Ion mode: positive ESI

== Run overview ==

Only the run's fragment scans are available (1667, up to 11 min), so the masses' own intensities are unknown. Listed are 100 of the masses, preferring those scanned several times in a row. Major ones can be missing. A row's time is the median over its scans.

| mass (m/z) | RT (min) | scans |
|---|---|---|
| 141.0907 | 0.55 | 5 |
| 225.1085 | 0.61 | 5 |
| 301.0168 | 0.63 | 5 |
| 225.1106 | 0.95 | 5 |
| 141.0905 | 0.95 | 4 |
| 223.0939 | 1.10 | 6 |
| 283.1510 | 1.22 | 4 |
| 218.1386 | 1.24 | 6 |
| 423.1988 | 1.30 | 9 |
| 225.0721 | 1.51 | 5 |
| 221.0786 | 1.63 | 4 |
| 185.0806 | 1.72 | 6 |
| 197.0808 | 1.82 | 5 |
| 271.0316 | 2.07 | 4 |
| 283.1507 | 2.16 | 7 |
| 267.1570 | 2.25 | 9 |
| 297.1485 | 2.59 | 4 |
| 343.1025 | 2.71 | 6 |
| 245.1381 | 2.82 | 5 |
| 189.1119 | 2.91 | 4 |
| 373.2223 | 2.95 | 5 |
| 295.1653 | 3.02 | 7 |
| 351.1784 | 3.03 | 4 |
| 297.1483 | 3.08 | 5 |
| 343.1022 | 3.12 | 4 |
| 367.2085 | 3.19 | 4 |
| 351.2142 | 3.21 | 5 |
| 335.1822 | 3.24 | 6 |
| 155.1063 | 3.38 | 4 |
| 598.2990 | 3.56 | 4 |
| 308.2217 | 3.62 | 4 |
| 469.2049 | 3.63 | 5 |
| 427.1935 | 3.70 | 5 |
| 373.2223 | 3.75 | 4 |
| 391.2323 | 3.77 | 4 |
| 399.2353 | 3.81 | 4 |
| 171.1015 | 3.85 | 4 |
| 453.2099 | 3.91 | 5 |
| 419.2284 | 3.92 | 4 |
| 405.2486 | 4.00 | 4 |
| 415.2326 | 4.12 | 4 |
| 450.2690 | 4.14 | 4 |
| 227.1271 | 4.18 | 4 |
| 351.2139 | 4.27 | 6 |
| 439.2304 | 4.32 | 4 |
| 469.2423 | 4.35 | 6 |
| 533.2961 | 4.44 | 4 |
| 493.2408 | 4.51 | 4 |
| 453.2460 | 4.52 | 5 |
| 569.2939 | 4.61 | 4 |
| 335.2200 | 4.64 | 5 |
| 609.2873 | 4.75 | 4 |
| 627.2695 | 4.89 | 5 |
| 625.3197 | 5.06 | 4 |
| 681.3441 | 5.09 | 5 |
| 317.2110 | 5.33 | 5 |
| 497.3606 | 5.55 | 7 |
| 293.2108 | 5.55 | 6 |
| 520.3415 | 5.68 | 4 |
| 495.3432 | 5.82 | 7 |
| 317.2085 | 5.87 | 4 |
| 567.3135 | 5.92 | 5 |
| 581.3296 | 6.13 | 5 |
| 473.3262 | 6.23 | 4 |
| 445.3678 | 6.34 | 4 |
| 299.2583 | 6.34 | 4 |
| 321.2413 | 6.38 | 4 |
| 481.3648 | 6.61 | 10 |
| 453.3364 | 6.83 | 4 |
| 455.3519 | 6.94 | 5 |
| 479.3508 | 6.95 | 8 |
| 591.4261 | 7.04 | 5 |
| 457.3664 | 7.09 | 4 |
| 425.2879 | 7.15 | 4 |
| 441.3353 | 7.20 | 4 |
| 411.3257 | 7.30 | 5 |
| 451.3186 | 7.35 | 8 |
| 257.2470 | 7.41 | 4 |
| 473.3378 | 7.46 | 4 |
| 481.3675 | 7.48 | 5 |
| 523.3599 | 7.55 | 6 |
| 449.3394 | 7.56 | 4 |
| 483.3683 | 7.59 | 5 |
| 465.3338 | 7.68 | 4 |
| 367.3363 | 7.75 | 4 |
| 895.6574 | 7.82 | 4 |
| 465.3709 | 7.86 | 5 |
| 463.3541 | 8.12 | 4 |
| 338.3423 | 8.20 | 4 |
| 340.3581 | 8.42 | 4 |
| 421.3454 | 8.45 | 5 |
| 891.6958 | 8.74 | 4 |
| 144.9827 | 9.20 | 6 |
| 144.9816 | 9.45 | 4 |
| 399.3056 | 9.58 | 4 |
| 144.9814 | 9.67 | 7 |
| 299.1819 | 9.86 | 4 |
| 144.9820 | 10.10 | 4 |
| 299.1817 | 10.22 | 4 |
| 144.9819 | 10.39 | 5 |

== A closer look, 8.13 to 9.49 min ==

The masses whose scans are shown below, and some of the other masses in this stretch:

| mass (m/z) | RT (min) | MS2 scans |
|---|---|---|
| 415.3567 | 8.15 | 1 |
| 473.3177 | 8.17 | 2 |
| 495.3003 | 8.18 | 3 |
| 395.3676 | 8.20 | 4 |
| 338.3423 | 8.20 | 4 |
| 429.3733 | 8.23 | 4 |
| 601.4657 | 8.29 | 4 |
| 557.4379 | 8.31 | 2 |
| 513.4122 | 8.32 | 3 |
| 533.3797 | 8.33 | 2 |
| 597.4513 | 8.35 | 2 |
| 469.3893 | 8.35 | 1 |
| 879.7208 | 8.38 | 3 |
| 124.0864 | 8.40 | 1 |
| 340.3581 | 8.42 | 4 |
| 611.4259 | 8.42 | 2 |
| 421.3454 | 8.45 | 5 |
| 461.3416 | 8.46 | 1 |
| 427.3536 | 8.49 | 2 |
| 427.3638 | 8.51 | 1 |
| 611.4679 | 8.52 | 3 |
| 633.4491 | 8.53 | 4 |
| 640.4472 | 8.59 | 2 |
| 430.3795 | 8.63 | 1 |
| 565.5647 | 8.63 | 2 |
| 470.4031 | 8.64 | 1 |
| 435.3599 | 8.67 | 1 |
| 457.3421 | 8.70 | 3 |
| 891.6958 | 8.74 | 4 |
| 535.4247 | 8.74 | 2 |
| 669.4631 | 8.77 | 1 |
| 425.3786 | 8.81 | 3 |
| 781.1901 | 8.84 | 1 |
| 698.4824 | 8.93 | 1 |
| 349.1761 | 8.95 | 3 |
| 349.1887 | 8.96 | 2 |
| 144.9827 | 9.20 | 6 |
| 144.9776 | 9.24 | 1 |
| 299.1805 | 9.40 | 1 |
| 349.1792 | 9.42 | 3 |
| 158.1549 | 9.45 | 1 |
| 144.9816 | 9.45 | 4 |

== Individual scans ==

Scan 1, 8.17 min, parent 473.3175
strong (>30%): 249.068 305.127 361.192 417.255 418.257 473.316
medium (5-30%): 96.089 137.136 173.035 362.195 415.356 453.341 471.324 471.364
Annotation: Likely formula C29H45O3P ([M+H]+, ion C29H46O3P+). Estimated probability 0.88. Class: Benzene and substituted derivatives. A better scan would help confirm this.
Peaks:
  249.068: C13H14O3P+
  361.192: C21H30O3P+
  417.255: C25H38O3P+ (C4H8 lost)
  473.316: C29H46O3P+ precursor
Candidates for C29H45O3P [M+H]+, with the chance of each:
  22% CC(C)(C)c1ccc(OP(C)(=O)Oc2ccc(C(C)(C)C)cc2C(C)(C)C)c(C(C)(C)C)c1
  12% bis(2,4-ditert-butylphenyl) methyl phosphite, COP(Oc1ccc(C(C)(C)C)cc1C(C)(C)C)Oc1ccc(C(C)(C)C)cc1C(C)(C)C
  10% Cc1cc(C(C)(C)C)c(OP(O)Oc2ccc(C(C)(C)C)cc2C(C)(C)C)c(C(C)(C)C)c1
  56% not listed

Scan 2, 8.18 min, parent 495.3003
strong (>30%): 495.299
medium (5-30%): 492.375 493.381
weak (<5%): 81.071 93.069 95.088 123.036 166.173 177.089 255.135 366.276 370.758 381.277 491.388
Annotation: Elutes with scan 1, and the two masses fit one molecule, C29H45O3P, as [M+H]+ there and [M+Na]+ here. So this ion is probably C29H45NaO3P+.

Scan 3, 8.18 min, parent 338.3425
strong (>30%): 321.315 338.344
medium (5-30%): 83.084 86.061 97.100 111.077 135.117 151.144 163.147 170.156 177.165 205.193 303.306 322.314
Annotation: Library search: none. No confident formula. Neutral losses: NH3 to 321.315, H2O + NH3 to 303.306. By mass alone: 135.117 C10H15+, 86.061 C4H8NO+.

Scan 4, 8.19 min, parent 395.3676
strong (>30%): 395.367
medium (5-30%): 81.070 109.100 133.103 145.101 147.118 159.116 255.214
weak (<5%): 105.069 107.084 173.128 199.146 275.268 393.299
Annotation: Ion formula probably C29H47+. A better scan would help confirm this.

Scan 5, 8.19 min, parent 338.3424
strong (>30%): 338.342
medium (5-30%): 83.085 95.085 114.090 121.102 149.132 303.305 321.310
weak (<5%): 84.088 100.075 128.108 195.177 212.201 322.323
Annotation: The ion is C22H44NO+. Estimated probability 0.97.
Peaks:
  83.085: C6H11+
  95.085: C7H11+
  100.075: C5H10NO+
  114.090: C6H12NO+
  121.102: C9H13+
  149.132: C11H17+
  212.201: C13H26NO+
  303.305: C22H39+ (H2O + NH3 lost)
  338.342: C22H44NO+ precursor

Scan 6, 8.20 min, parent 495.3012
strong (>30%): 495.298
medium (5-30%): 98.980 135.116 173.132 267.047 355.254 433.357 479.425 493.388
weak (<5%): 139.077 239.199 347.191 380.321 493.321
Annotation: Elutes with scan 1, and together they fit one molecule, C29H45O3P, as [M+H]+ there and [M+Na]+ here. The ion is then C29H45NaO3P+.

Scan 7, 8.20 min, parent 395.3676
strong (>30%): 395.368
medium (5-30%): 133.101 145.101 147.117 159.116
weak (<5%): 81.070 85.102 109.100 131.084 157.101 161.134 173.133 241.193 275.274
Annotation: Ion formula probably C29H47+. Estimated probability 0.88. Class: Steroids and steroid derivatives.
Peaks:
  81.070: C6H9+
  85.102: C6H13+
  109.100: C8H13+
  133.101: C10H13+
  145.101: C11H13+
  147.117: C11H15+
  157.101: C12H13+
  159.116: C12H15+
  173.133: C13H17+
  275.274: C20H35+
  395.368: C29H47+ precursor
Candidates, with the chance of each:
  19% Ikshusterol, CCC(CCC(C)C1CCC2C3C(O)C=C4CC(O)CCC4(C)C3CCC12C)C(C)C as [M+H-2H2O]+
  4% Stigmast-4-ene-3,6-diol, CCC(CCC(C)C1CCC2C3CC(O)C4=CC(O)CCC4(C)C3CCC12C)C(C)C as [M+H-2H2O]+
  4% CCC(CCC(C)C1CCC2C3C=CC4=CC=CCC4(C)C3CCC12C)C(C)C as [M+H]+
  73% not listed

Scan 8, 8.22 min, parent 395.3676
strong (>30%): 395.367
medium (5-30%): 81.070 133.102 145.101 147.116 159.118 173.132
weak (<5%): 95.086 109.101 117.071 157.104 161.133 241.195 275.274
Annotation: Ion formula probably C29H47+. Estimated probability 0.88. Class: Steroids and steroid derivatives.
Peaks:
  81.070: C6H9+
  95.086: C7H11+
  109.101: C8H13+
  133.102: C10H13+
  145.101: C11H13+
  147.116: C11H15+
  161.133: C12H17+
  173.132: C13H17+
  241.195: C18H25+
  275.274: C20H35+
  395.367: C29H47+ precursor
Candidates, with the chance of each:
  19% Ikshusterol, CCC(CCC(C)C1CCC2C3C(O)C=C4CC(O)CCC4(C)C3CCC12C)C(C)C as [M+H-2H2O]+
  4% Stigmast-4-ene-3,6-diol, CCC(CCC(C)C1CCC2C3CC(O)C4=CC(O)CCC4(C)C3CCC12C)C(C)C as [M+H-2H2O]+
  4% CCC(CCC(C)C1CCC2C3C=CC4=CC=CCC4(C)C3CCC12C)C(C)C as [M+H]+
  73% not listed

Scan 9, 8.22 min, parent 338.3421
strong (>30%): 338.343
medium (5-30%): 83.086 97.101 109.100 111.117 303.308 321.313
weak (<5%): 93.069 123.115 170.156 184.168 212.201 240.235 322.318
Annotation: Likely the lipid FA 22:1 amide (C22H43NO, [M+H]+).

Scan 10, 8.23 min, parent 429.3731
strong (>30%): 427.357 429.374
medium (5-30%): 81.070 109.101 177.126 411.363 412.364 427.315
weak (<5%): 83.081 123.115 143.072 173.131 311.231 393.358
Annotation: The ion is C29H49O2+.

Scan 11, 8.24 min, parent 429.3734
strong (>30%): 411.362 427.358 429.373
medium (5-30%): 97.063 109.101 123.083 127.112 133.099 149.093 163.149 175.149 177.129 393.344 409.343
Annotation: The ion is C29H49O2+.

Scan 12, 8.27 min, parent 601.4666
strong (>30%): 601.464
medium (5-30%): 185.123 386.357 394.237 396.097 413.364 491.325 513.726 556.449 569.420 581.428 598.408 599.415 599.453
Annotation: Ion formula probably C32H66NaO8+. This ion alone may not settle the call.

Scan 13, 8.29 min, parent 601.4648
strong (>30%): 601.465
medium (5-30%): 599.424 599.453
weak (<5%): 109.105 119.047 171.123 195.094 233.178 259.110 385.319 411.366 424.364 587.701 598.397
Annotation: The ion is C32H66NaO8+. This ion alone may not settle the call.

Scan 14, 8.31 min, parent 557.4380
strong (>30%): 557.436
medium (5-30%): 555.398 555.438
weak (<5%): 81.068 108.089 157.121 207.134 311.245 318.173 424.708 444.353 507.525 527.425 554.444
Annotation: Ion formula probably C30H62NaO7+. This ion alone may not settle the call.

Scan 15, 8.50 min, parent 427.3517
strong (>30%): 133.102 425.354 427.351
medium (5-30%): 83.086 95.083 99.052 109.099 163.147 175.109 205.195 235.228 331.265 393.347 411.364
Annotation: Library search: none. No confident formula. By mass alone: 83.086 C6H11+.

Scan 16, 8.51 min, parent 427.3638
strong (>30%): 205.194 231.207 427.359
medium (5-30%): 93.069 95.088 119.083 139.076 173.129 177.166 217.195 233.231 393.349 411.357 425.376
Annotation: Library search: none. No confident formula.

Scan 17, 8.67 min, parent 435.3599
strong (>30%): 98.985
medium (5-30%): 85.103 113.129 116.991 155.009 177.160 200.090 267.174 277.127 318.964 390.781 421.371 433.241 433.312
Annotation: [M+H]+ of C24H51O4P; a weak lead is Tris(2-ethylhexyl)phosphate, CCCCC(CC)COP(=O)(OCC(CC)CCCC)OCC(CC)CCCC or something close to it. Estimated probability 0.55. Class: Organic phosphoric acids and derivatives.
Peaks:
  98.985: H4O4P+
Candidates for C24H51O4P [M+H]+, with the chance of each:
  34% Tris(2-ethylhexyl)phosphate, CCCCC(CC)COP(=O)(OCC(CC)CCCC)OCC(CC)CCCC
  12% didodecyl hydrogen phosphate, CCCCCCCCCCCCOP(=O)(O)OCCCCCCCCCCCC
  5% trioctyl phosphate, CCCCCCCCOP(=O)(OCCCCCCCC)OCCCCCCCC
  49% not listed

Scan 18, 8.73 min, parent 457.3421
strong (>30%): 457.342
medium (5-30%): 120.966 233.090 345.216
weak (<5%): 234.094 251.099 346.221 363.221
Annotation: Appears at about the same time as scan 17, and together they fit one molecule, C24H51O4P, as [M+H]+ there and [M+Na]+ here. [M+Na]+, C24H51O4P, CCCCC(CC)COP(=O)(OCC(CC)CCCC)OCC(CC)CCCC, Tris(2-ethylhexyl)phosphate [level 2].
Peaks:
  345.216: C16H35NaO4P+
  457.342: C24H51NaO4P+ precursor

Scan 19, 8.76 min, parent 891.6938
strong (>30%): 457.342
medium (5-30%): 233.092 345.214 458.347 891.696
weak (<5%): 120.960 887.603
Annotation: Comes out with scan 18, and together they fit one molecule, C24H51O4P, as [M+Na]+ there and [2M+Na]+ here. That would make the ion C48H102NaO8P2+.

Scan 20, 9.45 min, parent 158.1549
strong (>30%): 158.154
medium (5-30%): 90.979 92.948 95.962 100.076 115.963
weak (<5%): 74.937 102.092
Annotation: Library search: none. No confident formula. Neutral losses: C4H8 to 102.092. By mass alone: 100.076 C5H10NO+.

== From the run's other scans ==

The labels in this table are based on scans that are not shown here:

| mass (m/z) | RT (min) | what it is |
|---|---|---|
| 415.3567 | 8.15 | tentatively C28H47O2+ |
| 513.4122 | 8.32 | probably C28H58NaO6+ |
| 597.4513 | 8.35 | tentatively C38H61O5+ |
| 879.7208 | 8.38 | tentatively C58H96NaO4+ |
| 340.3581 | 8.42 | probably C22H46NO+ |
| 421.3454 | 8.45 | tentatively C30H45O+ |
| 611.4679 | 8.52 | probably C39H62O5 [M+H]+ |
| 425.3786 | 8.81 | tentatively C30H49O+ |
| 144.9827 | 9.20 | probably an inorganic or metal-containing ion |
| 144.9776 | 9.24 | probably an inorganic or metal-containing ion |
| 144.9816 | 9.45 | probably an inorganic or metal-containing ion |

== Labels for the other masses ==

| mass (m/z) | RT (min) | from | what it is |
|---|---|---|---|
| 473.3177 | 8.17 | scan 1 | probably C29H45O3P [M+H]+ |
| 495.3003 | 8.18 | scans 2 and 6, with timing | probably [M+Na]+ of the molecule that gives 473.3177 (C29H45O3P) |
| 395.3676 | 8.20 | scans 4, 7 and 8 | tentatively C29H47+ |
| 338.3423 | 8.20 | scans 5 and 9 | likely FA 22:1 amide, C22H43NO [M+H]+, usually a lab contaminant |
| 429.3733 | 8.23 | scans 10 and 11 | probably C29H49O2+ |
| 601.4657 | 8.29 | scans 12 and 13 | tentatively C32H66NaO8+ |
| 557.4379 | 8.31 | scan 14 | tentatively C30H62NaO7+ |
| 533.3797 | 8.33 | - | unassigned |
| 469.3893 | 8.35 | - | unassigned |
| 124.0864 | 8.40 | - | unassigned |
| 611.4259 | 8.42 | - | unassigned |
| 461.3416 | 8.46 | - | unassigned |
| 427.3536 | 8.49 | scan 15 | unassigned |
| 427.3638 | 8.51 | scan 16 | unassigned |
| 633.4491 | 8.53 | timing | probably [M+Na]+ of the molecule that gives 611.4679 (C39H62O5) |
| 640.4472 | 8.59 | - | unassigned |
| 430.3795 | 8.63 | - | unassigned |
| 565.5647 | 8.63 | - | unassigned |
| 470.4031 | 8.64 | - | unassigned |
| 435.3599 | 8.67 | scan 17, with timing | probably [M+H]+ of the molecule that gives 457.3421 (putatively Tris(2-ethylhexyl)phosphate), usually a lab contaminant |
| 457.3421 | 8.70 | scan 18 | putatively Tris(2-ethylhexyl)phosphate, C24H51O4P [M+Na]+, usually a lab contaminant |
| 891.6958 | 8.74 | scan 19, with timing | probably [2M+Na]+ of the molecule that gives 457.3421 (putatively Tris(2-ethylhexyl)phosphate), usually a lab contaminant |
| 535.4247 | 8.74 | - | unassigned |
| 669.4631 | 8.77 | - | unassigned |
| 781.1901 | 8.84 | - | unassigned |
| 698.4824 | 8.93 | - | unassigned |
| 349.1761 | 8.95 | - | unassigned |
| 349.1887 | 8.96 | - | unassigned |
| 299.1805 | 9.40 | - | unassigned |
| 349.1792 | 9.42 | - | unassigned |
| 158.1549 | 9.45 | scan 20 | unassigned |

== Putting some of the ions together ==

- At 8.17 min, 2 masses probably come from one molecule, C29H45O3P: 473.3177 [M+H]+ and 495.3003 [M+Na]+.
- At 8.52 min, 2 masses probably come from one molecule, C39H62O5: 611.4679 [M+H]+ and 633.4491 [M+Na]+.
- At 8.70 min, 3 masses probably come from one molecule, putatively Tris(2-ethylhexyl)phosphate (C24H51O4P), usually a lab contaminant: 457.3421 [M+Na]+, 435.3599 [M+H]+ and 891.6958 [2M+Na]+.